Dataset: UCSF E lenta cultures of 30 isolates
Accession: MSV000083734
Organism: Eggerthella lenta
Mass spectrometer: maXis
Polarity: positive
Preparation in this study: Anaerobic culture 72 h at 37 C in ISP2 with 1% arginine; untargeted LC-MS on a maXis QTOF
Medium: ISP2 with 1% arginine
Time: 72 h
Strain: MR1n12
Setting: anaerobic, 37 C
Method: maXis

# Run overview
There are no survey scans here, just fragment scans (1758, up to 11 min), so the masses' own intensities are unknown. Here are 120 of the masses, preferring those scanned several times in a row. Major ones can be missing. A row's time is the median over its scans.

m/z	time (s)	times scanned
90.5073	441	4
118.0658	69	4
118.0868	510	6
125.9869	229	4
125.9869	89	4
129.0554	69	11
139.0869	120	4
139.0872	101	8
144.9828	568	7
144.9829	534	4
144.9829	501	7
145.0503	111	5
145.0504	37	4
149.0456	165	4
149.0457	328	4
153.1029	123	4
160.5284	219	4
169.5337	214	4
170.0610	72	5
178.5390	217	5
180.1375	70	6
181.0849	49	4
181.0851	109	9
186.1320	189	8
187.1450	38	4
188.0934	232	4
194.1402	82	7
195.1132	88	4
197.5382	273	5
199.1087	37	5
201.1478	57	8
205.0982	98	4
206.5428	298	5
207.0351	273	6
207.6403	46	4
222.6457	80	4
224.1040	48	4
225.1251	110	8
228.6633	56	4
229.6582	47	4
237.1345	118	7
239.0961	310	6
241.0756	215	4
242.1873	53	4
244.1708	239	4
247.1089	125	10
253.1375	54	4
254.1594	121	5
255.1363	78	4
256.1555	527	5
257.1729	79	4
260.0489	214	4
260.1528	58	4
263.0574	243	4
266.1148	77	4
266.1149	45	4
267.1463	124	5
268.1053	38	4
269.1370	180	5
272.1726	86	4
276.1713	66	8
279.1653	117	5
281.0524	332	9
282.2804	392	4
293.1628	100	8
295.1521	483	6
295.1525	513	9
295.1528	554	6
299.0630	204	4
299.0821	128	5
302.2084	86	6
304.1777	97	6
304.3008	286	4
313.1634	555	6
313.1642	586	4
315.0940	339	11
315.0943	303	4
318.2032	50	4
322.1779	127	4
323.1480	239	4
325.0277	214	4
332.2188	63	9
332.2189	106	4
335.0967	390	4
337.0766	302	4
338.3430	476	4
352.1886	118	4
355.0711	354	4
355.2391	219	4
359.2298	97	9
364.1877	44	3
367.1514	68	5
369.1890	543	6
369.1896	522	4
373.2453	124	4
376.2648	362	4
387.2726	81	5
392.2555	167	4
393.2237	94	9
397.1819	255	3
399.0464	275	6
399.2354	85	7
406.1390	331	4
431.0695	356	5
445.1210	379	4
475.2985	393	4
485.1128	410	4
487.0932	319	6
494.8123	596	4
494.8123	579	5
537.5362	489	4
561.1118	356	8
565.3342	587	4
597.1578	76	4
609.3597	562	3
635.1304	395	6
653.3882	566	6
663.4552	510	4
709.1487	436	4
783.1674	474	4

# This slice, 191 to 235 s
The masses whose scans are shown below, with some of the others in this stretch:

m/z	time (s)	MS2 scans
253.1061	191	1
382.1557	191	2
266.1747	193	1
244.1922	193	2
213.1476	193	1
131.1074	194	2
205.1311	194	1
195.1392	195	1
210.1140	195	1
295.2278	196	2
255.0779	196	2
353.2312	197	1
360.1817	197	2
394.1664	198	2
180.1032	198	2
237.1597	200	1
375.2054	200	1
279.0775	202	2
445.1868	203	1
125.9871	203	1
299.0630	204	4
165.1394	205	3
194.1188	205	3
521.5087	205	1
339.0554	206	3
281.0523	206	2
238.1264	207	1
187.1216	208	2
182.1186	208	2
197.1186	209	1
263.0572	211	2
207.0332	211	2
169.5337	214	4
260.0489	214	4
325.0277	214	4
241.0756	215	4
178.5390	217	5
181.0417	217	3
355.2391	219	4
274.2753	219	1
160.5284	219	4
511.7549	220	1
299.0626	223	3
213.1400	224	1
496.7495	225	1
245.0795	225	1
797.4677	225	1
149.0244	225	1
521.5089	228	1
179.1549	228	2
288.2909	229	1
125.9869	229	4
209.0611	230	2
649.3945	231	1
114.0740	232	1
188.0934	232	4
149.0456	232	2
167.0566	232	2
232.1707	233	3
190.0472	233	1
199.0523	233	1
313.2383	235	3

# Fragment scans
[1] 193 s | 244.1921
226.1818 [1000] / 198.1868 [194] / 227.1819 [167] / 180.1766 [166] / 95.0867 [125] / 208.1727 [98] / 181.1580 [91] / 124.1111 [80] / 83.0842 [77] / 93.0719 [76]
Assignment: Ion C13H26NO3+, likely [M+H]+ of C13H25NO3; structure open.
Annotated peaks:
  95.0867: C7H11+ (C6H15NO3 lost)
  181.1580: C12H21O+ (CH5NO2 lost)
  198.1868: C12H24NO+ (CH2O2 lost)
  226.1818: C13H24NO2+ (H2O lost)
Possible structures for C13H25NO3 [M+H]+ (probability):
  N-Undecanoylglycine, CCCCCCCCCCC(=O)NCC(=O)O: 0.21
  not listed: 0.79

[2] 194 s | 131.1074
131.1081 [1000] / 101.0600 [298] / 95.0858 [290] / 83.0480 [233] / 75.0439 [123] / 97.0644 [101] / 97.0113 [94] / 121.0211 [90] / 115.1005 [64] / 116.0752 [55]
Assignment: Mass differences fit 2 H2O to 95.0858, C4H8 to 75.0439. Small ions: 75.0439 C3H7O2+.

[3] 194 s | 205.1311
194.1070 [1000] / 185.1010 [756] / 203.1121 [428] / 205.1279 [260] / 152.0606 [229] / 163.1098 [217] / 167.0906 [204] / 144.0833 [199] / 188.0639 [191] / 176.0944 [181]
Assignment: No confident match or formula.

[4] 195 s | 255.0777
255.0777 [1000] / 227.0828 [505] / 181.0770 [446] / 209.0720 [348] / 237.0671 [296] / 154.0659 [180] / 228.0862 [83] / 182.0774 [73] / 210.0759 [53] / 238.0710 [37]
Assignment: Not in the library, but it fragments like 11-Hydroxycanthin-6-one (O=c1cccc2c1c1cc[nH]c3ccc(=O)n2c31) offset by +18.0106 = +H2O. That gives C14H11N2O3+. The formula is firmer than the structure.
Annotated peaks:
  154.0659: C11H8N+ (C3H3NO3 lost)
  181.0770: C12H9N2+ (C2H2O3 lost)
  209.0720: C13H9N2O+ (CH2O2 lost)
  227.0828: C13H11N2O2+ (CO lost)
  237.0671: C14H9N2O2+ (H2O lost)
  255.0777: C14H11N2O3+ (precursor)

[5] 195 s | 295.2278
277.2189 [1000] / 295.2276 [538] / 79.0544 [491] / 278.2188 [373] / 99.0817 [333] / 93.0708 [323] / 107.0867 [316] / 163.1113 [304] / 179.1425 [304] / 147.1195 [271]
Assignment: Composition C18H31O3+; not identified further.

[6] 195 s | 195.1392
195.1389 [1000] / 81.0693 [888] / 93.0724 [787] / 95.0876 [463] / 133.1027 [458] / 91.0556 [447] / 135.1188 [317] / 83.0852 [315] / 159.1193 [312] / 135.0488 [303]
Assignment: Composition C12H19O2+; not identified further. This scan alone may not settle the call.

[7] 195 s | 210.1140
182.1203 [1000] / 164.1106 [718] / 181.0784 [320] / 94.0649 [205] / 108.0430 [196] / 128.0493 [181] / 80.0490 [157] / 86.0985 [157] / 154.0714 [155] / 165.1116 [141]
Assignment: Composition C11H16NO3+; not identified further. This scan alone may not settle the call.

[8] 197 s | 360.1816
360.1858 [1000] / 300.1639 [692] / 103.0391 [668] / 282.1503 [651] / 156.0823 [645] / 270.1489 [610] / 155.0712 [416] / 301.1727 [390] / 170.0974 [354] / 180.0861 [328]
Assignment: Small ions: 170.0974 C12H12N+, 155.0712 C8H11O3+, 103.0391 C4H7O3+.

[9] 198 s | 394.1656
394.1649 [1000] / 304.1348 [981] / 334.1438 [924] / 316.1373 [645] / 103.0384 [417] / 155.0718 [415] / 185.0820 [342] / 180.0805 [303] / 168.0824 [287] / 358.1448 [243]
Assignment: Tentative composition C23H24NO5+.
Annotated peaks:
  103.0384: C4H7O3+
  180.0805: C13H10N+
  185.0820: C9H13O4+
  304.1348: C20H18NO2+ (C3H6O3 lost)
  334.1438: C21H20NO3+ (C2H4O2 lost)
  358.1448: C23H20NO3+ (2 H2O lost)
  394.1649: C23H24NO5+ (precursor)

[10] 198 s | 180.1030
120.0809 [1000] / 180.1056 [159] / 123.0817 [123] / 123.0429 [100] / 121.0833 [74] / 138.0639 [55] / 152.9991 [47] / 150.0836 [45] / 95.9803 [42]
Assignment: Ion C10H14NO2+, likely [M+H]+ of C10H13NO2; structure open.
Annotated peaks:
  120.0809: C8H10N+ (C2H4O2 lost)
Possible structures for C10H13NO2 [M+H]+ (probability):
  Methyl l-phenylalaninate, COC(=O)C(N)Cc1ccccc1: 0.21
  not listed: 0.79

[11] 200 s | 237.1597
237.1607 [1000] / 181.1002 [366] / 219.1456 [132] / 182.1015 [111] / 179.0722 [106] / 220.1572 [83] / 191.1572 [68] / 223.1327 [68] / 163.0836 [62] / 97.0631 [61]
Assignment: Tentative composition C13H21N2O2+.

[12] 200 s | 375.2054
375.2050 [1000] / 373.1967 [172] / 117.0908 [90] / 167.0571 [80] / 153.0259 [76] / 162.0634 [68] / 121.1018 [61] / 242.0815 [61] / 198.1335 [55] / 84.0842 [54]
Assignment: Tentative composition C22H28N2NaO2+. This ion alone may not settle the call.

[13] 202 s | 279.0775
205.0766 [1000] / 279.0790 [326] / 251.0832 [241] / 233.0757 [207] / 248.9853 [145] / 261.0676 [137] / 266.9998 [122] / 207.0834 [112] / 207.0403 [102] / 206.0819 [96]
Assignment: Ion C16H11N2O3+, likely [M+H]+ of C16H10N2O3; structure open.
Annotated peaks:
  205.0766: C14H9N2+ (C2H2O3 lost)
  251.0832: C15H11N2O2+ (CO lost)
  261.0676: C16H9N2O2+ (H2O lost)
  279.0790: C16H11N2O3+ (precursor)

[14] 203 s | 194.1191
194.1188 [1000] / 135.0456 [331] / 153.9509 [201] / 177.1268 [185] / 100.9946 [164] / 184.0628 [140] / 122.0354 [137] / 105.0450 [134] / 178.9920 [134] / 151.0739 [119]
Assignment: Tentative composition C11H16NO2+. This scan alone may not settle the call.

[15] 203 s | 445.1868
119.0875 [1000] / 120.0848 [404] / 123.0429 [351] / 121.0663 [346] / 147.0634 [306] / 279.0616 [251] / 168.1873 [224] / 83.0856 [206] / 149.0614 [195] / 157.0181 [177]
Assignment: Tentative composition C22H30NaO8+. This scan alone may not settle the call. Much of the strong signal is not assigned to this ion.

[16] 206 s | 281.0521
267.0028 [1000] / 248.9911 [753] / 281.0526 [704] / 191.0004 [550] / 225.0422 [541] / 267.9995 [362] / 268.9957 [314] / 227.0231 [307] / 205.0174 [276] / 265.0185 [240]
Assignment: No confident match or formula.

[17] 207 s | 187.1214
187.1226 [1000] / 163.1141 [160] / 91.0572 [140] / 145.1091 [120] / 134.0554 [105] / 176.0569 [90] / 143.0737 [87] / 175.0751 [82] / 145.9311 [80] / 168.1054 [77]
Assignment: No annotation.

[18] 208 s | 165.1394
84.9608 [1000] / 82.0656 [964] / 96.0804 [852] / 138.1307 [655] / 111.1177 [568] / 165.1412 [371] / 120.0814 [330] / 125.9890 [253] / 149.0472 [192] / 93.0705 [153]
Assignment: Composition C10H17N2+; not identified further. This scan alone may not settle the call.

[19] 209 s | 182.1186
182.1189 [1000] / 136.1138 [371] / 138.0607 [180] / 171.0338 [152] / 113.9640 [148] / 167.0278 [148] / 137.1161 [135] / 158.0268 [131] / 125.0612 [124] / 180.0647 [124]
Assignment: Composition C10H16NO2+; not identified further. This scan alone may not settle the call.

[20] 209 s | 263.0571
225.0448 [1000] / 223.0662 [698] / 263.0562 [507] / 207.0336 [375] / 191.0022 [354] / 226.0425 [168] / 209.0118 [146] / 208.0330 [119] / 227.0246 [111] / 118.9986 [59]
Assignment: Reads as siloxane background ion.

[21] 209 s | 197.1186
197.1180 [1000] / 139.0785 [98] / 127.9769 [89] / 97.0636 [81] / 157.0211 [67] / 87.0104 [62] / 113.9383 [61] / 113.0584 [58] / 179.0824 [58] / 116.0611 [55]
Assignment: Tentative composition C11H17O3+. The call may need more than this one scan.

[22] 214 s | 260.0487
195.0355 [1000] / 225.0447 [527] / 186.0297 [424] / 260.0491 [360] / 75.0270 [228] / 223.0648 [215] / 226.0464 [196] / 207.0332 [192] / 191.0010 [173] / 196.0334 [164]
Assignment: Reads as metal adduct ion.

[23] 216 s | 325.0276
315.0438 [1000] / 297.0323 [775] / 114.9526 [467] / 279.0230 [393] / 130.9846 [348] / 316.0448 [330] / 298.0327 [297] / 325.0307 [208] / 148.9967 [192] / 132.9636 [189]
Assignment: Likely calcium adduct ion: CaC9H17O8S+.

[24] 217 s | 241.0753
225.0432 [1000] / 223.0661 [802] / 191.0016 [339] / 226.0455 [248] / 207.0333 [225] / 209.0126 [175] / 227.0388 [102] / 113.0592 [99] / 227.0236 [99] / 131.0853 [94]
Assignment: Reads as siloxane background ion.

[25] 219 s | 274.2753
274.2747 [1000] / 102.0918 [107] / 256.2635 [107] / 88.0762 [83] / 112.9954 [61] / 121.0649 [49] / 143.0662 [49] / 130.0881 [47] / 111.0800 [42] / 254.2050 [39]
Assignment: Composition C16H36NO2+; not identified further.

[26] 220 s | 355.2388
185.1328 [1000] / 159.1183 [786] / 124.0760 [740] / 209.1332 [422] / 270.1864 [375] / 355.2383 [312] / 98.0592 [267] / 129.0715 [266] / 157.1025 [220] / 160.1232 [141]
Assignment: Tentative composition C22H31N2O2+.
Annotated peaks:
  98.0592: C5H8NO+
  124.0760: C7H10NO+
  157.1025: C12H13+ (C10H18N2O2 lost)
  185.1328: C14H17+ (C8H14N2O2 lost)
  209.1332: C16H17+ (C6H14N2O2 lost)
  270.1864: C18H24NO+ (C4H7NO lost)
  355.2383: C22H31N2O2+ (precursor)

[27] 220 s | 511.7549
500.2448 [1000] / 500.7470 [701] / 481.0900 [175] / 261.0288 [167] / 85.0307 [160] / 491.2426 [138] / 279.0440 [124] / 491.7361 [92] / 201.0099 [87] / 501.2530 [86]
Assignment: No annotation.

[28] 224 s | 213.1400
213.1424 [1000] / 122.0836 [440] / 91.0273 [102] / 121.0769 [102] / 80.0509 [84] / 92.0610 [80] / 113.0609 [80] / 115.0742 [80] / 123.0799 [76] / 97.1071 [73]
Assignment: Candidate ion formulas, none certain: C14H17N2+, score 0.34.

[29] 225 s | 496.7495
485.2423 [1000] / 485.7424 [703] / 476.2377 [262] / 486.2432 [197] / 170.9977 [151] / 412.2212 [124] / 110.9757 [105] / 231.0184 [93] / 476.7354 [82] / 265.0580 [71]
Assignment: No annotation.

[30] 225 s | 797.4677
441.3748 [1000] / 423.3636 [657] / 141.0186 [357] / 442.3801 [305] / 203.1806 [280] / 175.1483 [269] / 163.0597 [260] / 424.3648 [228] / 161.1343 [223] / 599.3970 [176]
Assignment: [M+H]+ of C42H68O14; a weak lead is Soyasaponin III, CC1(C)CC(O)C2(C)CCC3(C)C(=CCC4C5(C)CCC(OC6OC(C(=O)O)C(O)C(O)C6OC6OC(CO)C(O)C(O)C6O)C(C)(CO)C5CCC43C)C2C1 or something close to it.
Annotated peaks:
  141.0186: C6H5O4+
  163.0597: C6H11O5+
  175.1483: C13H19+
  203.1806: C15H23+
  423.3636: C30H47O+
  441.3748: C30H49O2+
  599.3970: C36H55O7+ (C6H14O7 lost)

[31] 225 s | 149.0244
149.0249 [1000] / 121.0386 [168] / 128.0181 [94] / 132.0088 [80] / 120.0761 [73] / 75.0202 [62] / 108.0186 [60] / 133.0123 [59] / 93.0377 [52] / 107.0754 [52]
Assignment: Tentative composition C8H5O3+. This scan alone may not settle the call.

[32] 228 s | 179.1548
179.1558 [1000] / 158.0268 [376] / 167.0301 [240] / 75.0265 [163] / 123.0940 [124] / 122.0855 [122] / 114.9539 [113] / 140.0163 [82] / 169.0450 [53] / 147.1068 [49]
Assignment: Composition C11H19N2+; not identified further. This scan alone may not settle the call. Much of the strong signal is not assigned to this ion.

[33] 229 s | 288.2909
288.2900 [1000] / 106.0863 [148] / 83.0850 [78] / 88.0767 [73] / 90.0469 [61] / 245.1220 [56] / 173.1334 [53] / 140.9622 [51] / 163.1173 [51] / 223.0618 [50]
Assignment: Tentative composition C17H38NO2+.

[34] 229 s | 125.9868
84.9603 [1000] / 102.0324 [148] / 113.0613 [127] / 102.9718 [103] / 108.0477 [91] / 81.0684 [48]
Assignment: Likely calcium adduct ion: CaC3H4NO2+.

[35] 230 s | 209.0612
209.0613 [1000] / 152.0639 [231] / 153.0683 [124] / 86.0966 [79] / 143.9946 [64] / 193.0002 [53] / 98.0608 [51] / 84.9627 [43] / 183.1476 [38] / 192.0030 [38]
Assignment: Small ions: 98.0608 C5H8NO+, 86.0966 C5H12N+. Possible markers: 86.0966 (leucine or isoleucine immonium).

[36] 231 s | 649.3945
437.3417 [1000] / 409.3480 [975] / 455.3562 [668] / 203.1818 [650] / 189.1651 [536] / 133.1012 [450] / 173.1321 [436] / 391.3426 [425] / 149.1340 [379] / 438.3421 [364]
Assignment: Tentative composition C36H57O10+.

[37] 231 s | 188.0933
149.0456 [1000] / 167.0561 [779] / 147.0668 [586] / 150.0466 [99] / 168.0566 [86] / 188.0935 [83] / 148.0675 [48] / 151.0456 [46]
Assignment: Reads as siloxane background ion.

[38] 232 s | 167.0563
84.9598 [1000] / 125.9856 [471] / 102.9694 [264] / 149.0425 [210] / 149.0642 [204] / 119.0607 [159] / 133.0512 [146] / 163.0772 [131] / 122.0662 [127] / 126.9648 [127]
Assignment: Tentative composition C6H7N4O2+. The call may need more than this one scan. Much of the strong signal is not assigned to this ion.

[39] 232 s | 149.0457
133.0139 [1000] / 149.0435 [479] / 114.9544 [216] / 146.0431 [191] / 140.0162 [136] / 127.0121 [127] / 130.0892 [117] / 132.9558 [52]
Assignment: Tentative composition C5H9O5+. This scan alone may not settle the call.
Annotated peaks:
  133.0139: C4H5O5+ (CH4 lost)
  149.0435: C5H9O5+ (precursor)
Possible structures for C5H8O5 [M+H]+ (probability):
  Ribono-1,4-lactone, O=C1OC(CO)C(O)C1O: 0.24
  not listed: 0.76

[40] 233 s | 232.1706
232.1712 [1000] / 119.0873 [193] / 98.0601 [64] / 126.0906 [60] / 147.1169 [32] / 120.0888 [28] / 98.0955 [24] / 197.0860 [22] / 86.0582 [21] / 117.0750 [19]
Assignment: Composition C15H22NO+; not identified further. This scan alone may not settle the call.

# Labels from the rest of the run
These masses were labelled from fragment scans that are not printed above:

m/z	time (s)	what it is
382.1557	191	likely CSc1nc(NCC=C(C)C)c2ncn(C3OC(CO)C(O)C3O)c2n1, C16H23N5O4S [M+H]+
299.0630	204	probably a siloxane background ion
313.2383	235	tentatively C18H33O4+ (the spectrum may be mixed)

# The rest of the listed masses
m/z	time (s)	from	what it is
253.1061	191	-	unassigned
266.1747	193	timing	probably [M+Na]+ of the molecule that gives 244.1922 (C13H25NO3)
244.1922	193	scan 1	probably C13H25NO3 [M+H]+
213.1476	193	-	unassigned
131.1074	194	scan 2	unassigned
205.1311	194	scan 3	unassigned
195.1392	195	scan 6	probably C12H19O2+
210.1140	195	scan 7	probably C11H16NO3+
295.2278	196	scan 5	probably C18H31O3+
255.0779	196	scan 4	C14H11N2O3+
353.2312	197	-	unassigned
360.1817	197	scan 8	unassigned
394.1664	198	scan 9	tentatively C23H24NO5+
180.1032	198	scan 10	probably C10H13NO2 [M+H]+
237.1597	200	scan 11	tentatively C13H21N2O2+
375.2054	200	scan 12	tentatively C22H28N2NaO2+
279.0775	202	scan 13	probably C16H10N2O3 [M+H]+
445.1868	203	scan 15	tentatively C22H30NaO8+ (the spectrum may be mixed)
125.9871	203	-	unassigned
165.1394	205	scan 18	probably C10H17N2+
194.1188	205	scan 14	tentatively C11H16NO2+
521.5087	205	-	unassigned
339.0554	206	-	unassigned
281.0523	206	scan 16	unassigned
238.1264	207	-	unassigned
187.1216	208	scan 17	unassigned
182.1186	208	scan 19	probably C10H16NO2+
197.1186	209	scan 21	tentatively C11H17O3+
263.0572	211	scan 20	probably a siloxane background ion
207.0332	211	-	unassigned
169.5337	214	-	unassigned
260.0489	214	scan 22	probably a metal adduct ion
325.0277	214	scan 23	probably a calcium adduct ion
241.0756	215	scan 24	probably a siloxane background ion
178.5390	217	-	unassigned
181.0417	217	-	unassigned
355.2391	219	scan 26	tentatively C22H31N2O2+
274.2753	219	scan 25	probably C16H36NO2+
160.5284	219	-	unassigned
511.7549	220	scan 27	unassigned
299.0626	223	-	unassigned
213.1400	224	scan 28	unassigned
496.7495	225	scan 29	unassigned
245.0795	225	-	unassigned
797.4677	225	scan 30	tentatively Soyasaponin III or an isomer, C42H68O14 [M+H]+
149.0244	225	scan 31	tentatively C8H5O3+
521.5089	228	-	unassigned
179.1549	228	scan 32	probably C11H19N2+ (the spectrum may be mixed)
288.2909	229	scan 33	tentatively C17H38NO2+
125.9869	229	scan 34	probably a calcium adduct ion
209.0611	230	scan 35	unassigned
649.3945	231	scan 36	tentatively C36H57O10+
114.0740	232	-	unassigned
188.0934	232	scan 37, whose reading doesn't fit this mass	unassigned
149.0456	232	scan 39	tentatively C5H9O5+
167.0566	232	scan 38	tentatively C6H7N4O2+ (the spectrum may be mixed)
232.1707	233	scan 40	probably C15H22NO+
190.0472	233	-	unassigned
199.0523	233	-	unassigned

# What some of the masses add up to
- At 193 s, 2 masses probably come from one molecule, C13H25NO3: 244.1922 [M+H]+ and 266.1747 [M+Na]+.